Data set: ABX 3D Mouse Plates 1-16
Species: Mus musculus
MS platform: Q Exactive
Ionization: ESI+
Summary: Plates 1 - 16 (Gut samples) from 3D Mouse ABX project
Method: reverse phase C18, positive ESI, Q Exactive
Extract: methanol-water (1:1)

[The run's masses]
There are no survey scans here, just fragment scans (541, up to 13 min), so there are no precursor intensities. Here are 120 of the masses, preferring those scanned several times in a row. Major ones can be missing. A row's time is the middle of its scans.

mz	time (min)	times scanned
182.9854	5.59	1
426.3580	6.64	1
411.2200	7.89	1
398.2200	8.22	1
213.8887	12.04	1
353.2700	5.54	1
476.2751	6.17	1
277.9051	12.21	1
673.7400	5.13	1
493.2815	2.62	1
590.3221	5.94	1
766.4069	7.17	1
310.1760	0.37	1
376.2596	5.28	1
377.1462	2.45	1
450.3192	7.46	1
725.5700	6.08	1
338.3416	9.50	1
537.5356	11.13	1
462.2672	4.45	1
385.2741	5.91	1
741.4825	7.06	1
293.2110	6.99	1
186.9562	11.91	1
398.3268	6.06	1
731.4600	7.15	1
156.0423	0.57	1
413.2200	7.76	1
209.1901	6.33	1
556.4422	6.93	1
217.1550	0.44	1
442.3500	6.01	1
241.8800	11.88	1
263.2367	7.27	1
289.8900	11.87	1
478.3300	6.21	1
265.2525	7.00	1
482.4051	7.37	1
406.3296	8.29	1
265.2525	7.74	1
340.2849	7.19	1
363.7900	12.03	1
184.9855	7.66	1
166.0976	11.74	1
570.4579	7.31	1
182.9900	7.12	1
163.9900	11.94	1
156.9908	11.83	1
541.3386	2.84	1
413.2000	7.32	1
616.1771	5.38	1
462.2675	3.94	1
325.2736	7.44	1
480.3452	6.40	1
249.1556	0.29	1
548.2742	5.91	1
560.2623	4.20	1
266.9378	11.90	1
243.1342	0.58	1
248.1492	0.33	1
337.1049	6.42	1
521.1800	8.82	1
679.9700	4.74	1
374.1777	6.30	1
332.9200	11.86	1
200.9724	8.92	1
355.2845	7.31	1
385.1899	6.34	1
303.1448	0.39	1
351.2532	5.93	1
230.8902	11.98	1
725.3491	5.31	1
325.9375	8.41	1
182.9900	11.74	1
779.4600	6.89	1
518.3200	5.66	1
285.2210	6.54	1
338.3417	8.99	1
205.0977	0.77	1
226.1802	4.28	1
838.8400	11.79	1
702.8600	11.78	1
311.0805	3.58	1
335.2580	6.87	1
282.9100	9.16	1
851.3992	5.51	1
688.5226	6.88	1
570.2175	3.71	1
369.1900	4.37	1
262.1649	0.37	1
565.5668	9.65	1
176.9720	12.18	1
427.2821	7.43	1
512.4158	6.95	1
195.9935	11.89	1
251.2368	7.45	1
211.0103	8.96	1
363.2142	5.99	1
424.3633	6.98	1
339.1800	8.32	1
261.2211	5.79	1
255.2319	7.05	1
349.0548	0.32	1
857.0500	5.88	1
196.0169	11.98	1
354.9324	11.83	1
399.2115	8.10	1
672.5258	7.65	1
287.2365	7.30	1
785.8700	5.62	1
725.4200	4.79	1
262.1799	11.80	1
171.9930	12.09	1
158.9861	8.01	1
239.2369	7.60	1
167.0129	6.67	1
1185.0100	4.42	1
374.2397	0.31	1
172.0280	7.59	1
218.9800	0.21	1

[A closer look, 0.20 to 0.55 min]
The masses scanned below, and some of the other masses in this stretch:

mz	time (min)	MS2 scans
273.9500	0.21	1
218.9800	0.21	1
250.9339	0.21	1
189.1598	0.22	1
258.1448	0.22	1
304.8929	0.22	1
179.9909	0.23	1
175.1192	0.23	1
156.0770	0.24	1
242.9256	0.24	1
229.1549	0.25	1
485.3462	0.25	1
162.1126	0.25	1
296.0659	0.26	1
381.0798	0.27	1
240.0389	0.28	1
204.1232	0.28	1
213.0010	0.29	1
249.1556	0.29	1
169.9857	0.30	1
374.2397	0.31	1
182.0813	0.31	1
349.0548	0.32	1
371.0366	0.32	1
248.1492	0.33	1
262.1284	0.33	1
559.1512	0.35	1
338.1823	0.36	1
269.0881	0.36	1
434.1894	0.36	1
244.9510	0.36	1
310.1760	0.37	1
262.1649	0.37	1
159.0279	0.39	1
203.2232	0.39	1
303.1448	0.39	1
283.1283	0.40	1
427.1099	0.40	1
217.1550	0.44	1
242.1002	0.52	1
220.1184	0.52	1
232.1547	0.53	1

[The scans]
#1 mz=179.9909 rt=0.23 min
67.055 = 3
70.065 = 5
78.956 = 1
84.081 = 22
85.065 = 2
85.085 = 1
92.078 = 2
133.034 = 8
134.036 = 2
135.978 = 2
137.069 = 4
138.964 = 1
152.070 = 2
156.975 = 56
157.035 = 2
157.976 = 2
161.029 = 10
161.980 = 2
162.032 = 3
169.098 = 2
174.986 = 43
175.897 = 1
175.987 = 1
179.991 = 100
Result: Unknown.

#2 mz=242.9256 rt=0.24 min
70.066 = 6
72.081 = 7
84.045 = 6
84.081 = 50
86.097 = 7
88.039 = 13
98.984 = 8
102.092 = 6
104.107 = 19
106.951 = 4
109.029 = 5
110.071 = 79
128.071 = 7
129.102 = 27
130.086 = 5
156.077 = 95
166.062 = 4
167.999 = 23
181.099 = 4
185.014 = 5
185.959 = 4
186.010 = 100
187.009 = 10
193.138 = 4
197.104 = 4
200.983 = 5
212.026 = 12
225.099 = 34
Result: Unknown.

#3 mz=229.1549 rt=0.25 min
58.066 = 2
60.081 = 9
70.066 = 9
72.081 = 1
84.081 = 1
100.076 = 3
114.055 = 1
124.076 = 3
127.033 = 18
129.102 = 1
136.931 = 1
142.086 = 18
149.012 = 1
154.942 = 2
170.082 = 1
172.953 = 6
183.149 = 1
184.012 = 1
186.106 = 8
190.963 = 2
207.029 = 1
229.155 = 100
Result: The ion is C11H21N2O3+. A better scan would help confirm this.
Annotated peaks:
- 229.155 = precursor
- 183.149 = C10H19N2O+ loss of CH2O2
- 170.082 = C8H12NO3+ loss of C3H9N
- 142.086 = C7H12NO2+ loss of C4H9NO
- 124.076 = C7H10NO+
- 114.055 = C5H8NO2+
- 100.076 = C5H10NO+
- 84.081 = C5H10N+
- 72.081 = C4H10N+
- 70.066 = C4H8N+
- 60.081 = C3H10N+
- 58.066 = C3H8N+

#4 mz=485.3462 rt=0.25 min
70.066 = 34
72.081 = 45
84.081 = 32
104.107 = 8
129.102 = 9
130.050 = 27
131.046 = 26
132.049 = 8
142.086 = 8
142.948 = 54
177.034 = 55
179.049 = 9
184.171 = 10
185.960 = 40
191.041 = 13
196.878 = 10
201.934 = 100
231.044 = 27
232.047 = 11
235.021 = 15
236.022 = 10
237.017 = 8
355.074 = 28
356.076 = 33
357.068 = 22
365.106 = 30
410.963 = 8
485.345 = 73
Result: Small ions: 130.050 C5H8NO3+, 104.107 C5H14NO+, 84.081 C5H10N+, 72.081 C4H10N+, 70.066 C4H8N+. Possible markers: 84.081 (lysine or pipecolate immonium), 70.066 (proline immonium).

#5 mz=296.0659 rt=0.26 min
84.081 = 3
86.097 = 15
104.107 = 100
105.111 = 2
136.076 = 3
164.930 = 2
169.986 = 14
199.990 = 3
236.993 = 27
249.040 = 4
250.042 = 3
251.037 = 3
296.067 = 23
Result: [M+K]+ of C8H20NO6P, probably Glycero-3-phosphocholine, C[N+](C)(C)CCOP(=O)([O-])OCC(O)CO.
Candidates for C8H20NO6P [M+K]+, with the chance of each:
- 82% Glycero-3-phosphocholine, C[N+](C)(C)CCOP(=O)([O-])OCC(O)CO
- 18% something else
Annotated peaks:
- 296.067 = precursor
- 236.993 = C5H11KO6P+ loss of C3H9N
- 104.107 = C5H14NO+ choline
- 86.097 = C5H12N+

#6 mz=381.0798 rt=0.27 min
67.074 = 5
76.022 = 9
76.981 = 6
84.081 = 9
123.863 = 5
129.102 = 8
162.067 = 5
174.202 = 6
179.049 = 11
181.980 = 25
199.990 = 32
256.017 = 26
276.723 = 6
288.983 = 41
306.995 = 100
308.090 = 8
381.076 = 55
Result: Small ions: 129.102 C6H13N2O+, 84.081 C5H10N+.

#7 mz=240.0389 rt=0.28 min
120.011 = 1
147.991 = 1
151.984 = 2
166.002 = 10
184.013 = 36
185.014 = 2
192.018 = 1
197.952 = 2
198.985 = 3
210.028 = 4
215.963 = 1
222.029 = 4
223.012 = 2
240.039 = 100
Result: Precursor loses H2O to 222.029, CH2O to 210.028.

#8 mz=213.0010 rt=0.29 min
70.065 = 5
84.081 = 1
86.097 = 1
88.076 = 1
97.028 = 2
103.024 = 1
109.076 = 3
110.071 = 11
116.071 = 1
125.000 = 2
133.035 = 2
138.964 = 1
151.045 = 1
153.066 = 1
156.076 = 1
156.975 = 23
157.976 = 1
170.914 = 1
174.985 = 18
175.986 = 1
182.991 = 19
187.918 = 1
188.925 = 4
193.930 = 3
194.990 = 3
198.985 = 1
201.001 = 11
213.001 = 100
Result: Precursor loses H2O to 194.990, CH2O to 182.991, HPO3 to 133.035.

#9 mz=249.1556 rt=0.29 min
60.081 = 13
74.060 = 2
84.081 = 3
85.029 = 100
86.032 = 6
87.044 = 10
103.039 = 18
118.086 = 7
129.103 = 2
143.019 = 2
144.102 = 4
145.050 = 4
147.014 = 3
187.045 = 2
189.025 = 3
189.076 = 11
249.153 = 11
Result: Ranked ion formulas (unconfirmed): C9H21N4O4+, score 0.22. Small ions: 118.086 C5H12NO2+, 87.044 C4H7O2+, 85.029 C4H5O2+, 60.081 C3H10N+. Possible markers: 85.029 (the acylcarnitine marker).

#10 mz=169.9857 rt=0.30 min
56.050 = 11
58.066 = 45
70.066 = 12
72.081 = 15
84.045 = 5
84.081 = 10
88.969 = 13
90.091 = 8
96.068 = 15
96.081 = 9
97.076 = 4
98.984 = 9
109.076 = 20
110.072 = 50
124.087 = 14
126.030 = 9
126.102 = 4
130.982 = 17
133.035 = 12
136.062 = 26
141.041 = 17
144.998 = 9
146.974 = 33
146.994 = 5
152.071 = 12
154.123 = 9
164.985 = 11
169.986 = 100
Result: Unassigned.

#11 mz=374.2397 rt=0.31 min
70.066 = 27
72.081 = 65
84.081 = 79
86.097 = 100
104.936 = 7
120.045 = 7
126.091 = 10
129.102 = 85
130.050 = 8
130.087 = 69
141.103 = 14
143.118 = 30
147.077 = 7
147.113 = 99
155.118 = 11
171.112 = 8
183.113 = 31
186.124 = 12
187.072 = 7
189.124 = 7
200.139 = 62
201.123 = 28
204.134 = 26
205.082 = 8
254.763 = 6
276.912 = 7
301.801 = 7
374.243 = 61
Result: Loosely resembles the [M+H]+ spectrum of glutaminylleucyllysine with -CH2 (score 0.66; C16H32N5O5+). Ranked ion formulas (unconfirmed): C16H32N5O5+, score 0.37. Small ions: 155.118 C8H15N2O+, 147.113 C6H15N2O2+, 147.077 C5H11N2O3+, 143.118 C7H15N2O+, 141.103 C7H13N2O+, 130.087 C6H12NO2+, 130.050 C5H8NO3+, 129.102 C6H13N2O+, 126.091 C7H12NO+, 86.097 C5H12N+, 84.081 C5H10N+, 72.081 C4H10N+, 70.066 C4H8N+. Possible markers: 86.097 (leucine or isoleucine immonium), 84.081 (lysine or pipecolate immonium), 70.066 (proline immonium).

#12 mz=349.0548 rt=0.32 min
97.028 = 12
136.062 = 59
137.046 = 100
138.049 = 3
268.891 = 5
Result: Tentatively Inosine-5'-monophosphate, O=c1nc[nH]c2c1ncn2C1OC(COP(=O)(O)O)C(O)C1O (C10H13N4O8P, [M+H]+).
Candidates for C10H13N4O8P [M+H]+, with the chance of each:
- 68% Inosine-5'-monophosphate, O=c1nc[nH]c2c1ncn2C1OC(COP(=O)(O)O)C(O)C1O
- 32% something else
Annotated peaks:
- 137.046 = C5H5N4O+
- 97.028 = C5H5O2+

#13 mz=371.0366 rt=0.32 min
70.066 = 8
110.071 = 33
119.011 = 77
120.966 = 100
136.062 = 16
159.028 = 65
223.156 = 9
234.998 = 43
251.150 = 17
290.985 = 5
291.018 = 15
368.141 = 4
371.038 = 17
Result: Elutes with scan 12, and the two masses fit one molecule, C10H13N4O8P, as [M+H]+ there and [M+Na]+ here. [M+Na]+ of C10H13N4O8P, probably Inosine-5'-monophosphate, O=c1nc[nH]c2c1ncn2C1OC(COP(=O)(O)O)C(O)C1O.
Candidates for C10H13N4O8P [M+Na]+, with the chance of each:
- 71% Inosine-5'-monophosphate, O=c1nc[nH]c2c1ncn2C1OC(COP(=O)(O)O)C(O)C1O
- 29% something else
Annotated peaks:
- 371.038 = precursor
- 159.028 = C5H4N4NaO+
- 119.011 = C5H4NaO2+
- 110.071 = C5H8N3+
- 70.066 = C4H8N+

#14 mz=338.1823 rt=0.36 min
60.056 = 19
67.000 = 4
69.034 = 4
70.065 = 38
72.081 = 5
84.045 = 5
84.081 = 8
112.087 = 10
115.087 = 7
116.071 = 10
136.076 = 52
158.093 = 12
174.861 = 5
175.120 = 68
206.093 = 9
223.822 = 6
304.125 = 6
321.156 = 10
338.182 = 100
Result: Likely Kyotorphin, N=C(N)NCCCC(NC(=O)C(N)Cc1ccc(O)cc1)C(=O)O or a close isomer (C15H23N5O4, [M+H]+).
Annotated peaks:
- 338.182 = precursor
- 321.156 = C15H21N4O4+ loss of NH3
- 206.093 = C10H12N3O2+
- 175.120 = C6H15N4O2+
- 158.093 = C6H12N3O2+
- 136.076 = C8H10NO+
- 116.071 = C5H10NO2+
- 115.087 = C5H11N2O+
- 112.087 = C5H10N3+
- 84.081 = C5H10N+
- 84.045 = C4H6NO+
- 72.081 = C4H10N+
- 70.065 = C4H8N+
- 69.034 = C4H5O+

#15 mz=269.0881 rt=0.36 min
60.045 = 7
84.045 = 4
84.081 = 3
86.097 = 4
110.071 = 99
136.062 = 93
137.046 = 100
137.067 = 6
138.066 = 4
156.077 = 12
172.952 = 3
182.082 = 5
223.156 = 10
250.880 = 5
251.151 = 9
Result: [M+H]+ of C10H12N4O5, probably Inosine, O=c1nc[nH]c2c1ncn2C1OC(CO)C(O)C1O.
Candidates for C10H12N4O5 [M+H]+, with the chance of each:
- 84% Inosine, O=c1nc[nH]c2c1ncn2C1OC(CO)C(O)C1O
- 7% Allopurinol riboside, OCC1OC(n2ncc3c(O)ncnc32)C(O)C1O
- 9% something else
Annotated peaks:
- 182.082 = C9H12NO3+ loss of CHN3O2
- 156.077 = C6H10N3O2+
- 137.046 = C5H5N4O+
- 110.071 = C5H8N3+
- 84.045 = C4H6NO+
- 60.045 = C2H6NO+

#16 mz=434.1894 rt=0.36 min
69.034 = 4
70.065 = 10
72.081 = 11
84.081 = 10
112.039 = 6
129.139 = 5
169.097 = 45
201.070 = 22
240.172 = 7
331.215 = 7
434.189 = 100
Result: Best ion formula, uncertain: C17H32N5O4S2+.
Annotated peaks:
- 434.189 = precursor
- 169.097 = C8H13N2O2+
- 129.139 = C7H17N2+
- 112.039 = C5H6NO2+
- 84.081 = C5H10N+
- 72.081 = C4H10N+
- 70.065 = C4H8N+
- 69.034 = C4H5O+

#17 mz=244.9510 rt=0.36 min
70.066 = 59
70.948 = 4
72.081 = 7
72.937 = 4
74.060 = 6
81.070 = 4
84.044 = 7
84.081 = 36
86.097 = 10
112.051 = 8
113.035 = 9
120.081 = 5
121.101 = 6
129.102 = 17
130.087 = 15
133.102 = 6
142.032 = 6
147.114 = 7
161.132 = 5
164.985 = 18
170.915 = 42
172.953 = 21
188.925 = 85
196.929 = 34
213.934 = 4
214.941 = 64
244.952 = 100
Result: Reads as inorganic or metal-containing ion. A better scan would help confirm this.

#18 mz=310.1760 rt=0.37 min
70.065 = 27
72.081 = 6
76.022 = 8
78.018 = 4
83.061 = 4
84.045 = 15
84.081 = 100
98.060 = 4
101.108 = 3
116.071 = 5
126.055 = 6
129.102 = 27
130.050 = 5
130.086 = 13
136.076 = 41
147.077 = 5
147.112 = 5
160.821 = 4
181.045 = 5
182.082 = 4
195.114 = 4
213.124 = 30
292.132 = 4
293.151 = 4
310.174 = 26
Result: Tentatively Pro-Pro-Pro, O=C(O)C1CCCN1C(=O)C1CCCN1C(=O)C1CCCN1 or a related isomer (C15H23N3O4, [M+H]+).
Annotated peaks:
- 310.174 = precursor
- 213.124 = C10H17N2O3+ loss of C5H7NO
- 147.112 = C6H15N2O2+
- 147.077 = C5H11N2O3+
- 136.076 = C8H10NO+
- 130.086 = C6H12NO2+
- 130.050 = C5H8NO3+
- 129.102 = C6H13N2O+
- 126.055 = C6H8NO2+
- 116.071 = C5H10NO2+
- 84.081 = C5H10N+
- 84.045 = C4H6NO+
- 78.018 = CH4NO3+
- 72.081 = C4H10N+
- 70.065 = C4H8N+

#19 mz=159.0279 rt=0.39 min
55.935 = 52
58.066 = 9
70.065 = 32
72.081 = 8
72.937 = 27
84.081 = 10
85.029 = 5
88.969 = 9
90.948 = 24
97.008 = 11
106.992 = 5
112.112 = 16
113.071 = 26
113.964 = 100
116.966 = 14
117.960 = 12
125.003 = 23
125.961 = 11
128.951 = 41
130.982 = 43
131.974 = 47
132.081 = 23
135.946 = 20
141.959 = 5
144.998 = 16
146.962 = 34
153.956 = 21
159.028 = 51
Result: Reads as inorganic or metal-containing ion. May be an in-source fragment.

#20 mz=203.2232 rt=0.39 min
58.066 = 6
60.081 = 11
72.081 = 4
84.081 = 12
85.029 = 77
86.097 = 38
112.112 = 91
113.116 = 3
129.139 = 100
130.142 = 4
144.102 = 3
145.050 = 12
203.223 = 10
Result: Spermine, NCCCNCCCCNCCCN; C10H26N4, [M+H]+. No standard was run. Much of the strong signal is not assigned to this ion.

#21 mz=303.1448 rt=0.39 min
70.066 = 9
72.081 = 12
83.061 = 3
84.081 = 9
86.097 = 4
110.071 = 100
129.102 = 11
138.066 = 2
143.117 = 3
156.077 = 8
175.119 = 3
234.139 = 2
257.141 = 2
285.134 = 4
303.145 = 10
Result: Tentatively Histidinyl-Phenylalanine, NC(Cc1cnc[nH]1)C(=O)NC(Cc1ccccc1)C(=O)O or a related isomer (C15H18N4O3, [M+H]+).
Candidates for C15H18N4O3 [M+H]+, with the chance of each:
- 34% Histidinyl-Phenylalanine, NC(Cc1cnc[nH]1)C(=O)NC(Cc1ccccc1)C(=O)O
- 5% Phe-his, NC(Cc1ccccc1)C(=O)NC(Cc1cnc[nH]1)C(=O)O
- 61% something else
Annotated peaks:
- 303.145 = precursor
- 156.077 = C6H10N3O2+
- 129.102 = C6H13N2O+
- 110.071 = C5H8N3+
- 84.081 = C5H10N+
- 72.081 = C4H10N+
- 70.066 = C4H8N+

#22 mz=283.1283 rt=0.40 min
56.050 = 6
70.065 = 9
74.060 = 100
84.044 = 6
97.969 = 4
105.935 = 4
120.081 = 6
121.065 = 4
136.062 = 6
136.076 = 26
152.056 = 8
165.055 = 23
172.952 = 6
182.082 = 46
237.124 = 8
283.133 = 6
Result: Likely Thr-Tyr, CC(O)C(N)C(=O)NC(Cc1ccc(O)cc1)C(=O)O or a close isomer (C13H18N2O5, [M+H]+).
Annotated peaks:
- 283.133 = precursor
- 237.124 = C12H17N2O3+ loss of CH2O2
- 182.082 = C9H12NO3+
- 165.055 = C9H9O3+
- 152.056 = C4H10NO5+
- 136.076 = C8H10NO+
- 121.065 = C8H9O+
- 120.081 = C8H10N+
- 84.044 = C4H6NO+
- 74.060 = C3H8NO+
- 70.065 = C4H8N+
- 56.050 = C3H6N+

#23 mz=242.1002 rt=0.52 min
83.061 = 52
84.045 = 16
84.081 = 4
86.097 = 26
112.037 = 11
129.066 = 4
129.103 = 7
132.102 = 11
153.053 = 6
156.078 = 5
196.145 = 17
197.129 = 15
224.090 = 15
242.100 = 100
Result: The ion is C9H17NNaO5+.

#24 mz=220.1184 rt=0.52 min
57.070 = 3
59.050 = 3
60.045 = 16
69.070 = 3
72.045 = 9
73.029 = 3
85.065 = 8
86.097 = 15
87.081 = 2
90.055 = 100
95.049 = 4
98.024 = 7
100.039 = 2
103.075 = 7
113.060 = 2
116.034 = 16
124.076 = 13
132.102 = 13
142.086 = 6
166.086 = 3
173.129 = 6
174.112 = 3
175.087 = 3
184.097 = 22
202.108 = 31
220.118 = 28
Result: Putatively pantothenic acid (C9H17NO5, [M+H]+): C(CC(=O)O)NC(=O)C(O)C(C)(C)CO.
Annotated peaks:
- 220.118 = precursor
- 202.108 = C9H16NO4+ loss of H2O
- 184.097 = C9H14NO3+ loss of 2 H2O
- 174.112 = C8H16NO3+ loss of CH2O2
- 166.086 = C9H12NO2+ loss of 3 H2O
- 142.086 = C7H12NO2+ loss of C2H6O3
- 124.076 = C7H10NO+
- 116.034 = C4H6NO3+
- 113.060 = C6H9O2+
- 103.075 = C5H11O2+
- 100.039 = C4H6NO2+
- 98.024 = C4H4NO2+
- 95.049 = C6H7O+
- 90.055 = C3H8NO2+
- 87.081 = C5H11O+
- 86.097 = C5H12N+
- 85.065 = C5H9O+
- 73.029 = C3H5O2+
- 72.045 = C3H6NO+
- 69.070 = C5H9+
- 59.050 = C3H7O+
- 57.070 = C4H9+

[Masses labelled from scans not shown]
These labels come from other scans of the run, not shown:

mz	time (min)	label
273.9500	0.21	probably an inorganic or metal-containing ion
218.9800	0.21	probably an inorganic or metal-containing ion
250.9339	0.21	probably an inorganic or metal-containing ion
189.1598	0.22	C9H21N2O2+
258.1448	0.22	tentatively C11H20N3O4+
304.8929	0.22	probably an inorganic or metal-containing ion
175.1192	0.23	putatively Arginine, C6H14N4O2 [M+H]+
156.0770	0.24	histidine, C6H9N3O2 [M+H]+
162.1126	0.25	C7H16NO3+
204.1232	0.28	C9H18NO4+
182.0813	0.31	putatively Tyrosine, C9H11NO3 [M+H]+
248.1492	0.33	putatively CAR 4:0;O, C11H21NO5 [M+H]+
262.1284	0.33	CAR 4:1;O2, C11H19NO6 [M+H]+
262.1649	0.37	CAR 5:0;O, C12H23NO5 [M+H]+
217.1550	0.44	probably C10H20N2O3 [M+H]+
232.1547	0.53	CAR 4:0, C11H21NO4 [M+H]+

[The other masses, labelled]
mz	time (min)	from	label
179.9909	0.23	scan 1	unlabelled
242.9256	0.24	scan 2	unlabelled
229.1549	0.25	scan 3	probably C11H21N2O3+
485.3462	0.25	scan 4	unlabelled
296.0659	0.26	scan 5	likely Glycero-3-phosphocholine, C8H20NO6P [M+K]+
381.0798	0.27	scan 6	unlabelled
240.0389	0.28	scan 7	unlabelled
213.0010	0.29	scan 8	unlabelled
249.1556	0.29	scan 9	unlabelled
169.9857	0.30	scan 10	unlabelled
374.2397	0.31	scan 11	unlabelled
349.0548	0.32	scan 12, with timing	probably [M+H]+ of the molecule that gives 371.0366 (likely Inosine-5'-monophosphate)
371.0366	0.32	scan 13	likely Inosine-5'-monophosphate, C10H13N4O8P [M+Na]+
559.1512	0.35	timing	probably [2M+Na]+ of the molecule that gives 269.0881 (likely Inosine)
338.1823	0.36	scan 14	likely Kyotorphin or an isomer, C15H23N5O4 [M+H]+
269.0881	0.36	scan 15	likely Inosine, C10H12N4O5 [M+H]+
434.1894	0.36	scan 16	tentatively C17H32N5O4S2+
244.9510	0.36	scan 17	probably an inorganic or metal-containing ion
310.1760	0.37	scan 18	tentatively Pro-Pro-Pro or an isomer, C15H23N3O4 [M+H]+
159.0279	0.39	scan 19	probably an inorganic or metal-containing ion
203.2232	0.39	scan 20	likely Spermine, C10H26N4 [M+H]+ (the spectrum may be mixed)
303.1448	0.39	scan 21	tentatively Histidinyl-Phenylalanine or an isomer, C15H18N4O3 [M+H]+
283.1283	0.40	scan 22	likely Thr-Tyr or an isomer, C13H18N2O5 [M+H]+
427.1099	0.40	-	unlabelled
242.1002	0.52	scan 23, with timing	probably [M+Na]+ of the molecule that gives 220.1184 (putatively pantothenic acid)
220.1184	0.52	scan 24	putatively pantothenic acid, C9H17NO5 [M+H]+

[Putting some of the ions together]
- At 0.32 min, 2 masses probably come from one molecule, likely Inosine-5'-monophosphate (C10H13N4O8P): 371.0366 [M+Na]+ and 349.0548 [M+H]+.
- At 0.36 min, 2 masses probably come from one molecule, likely Inosine (C10H12N4O5): 269.0881 [M+H]+ and 559.1512 [2M+Na]+.
- At 0.52 min, 2 masses probably come from one molecule, putatively pantothenic acid (C9H17NO5): 220.1184 [M+H]+ and 242.1002 [M+Na]+.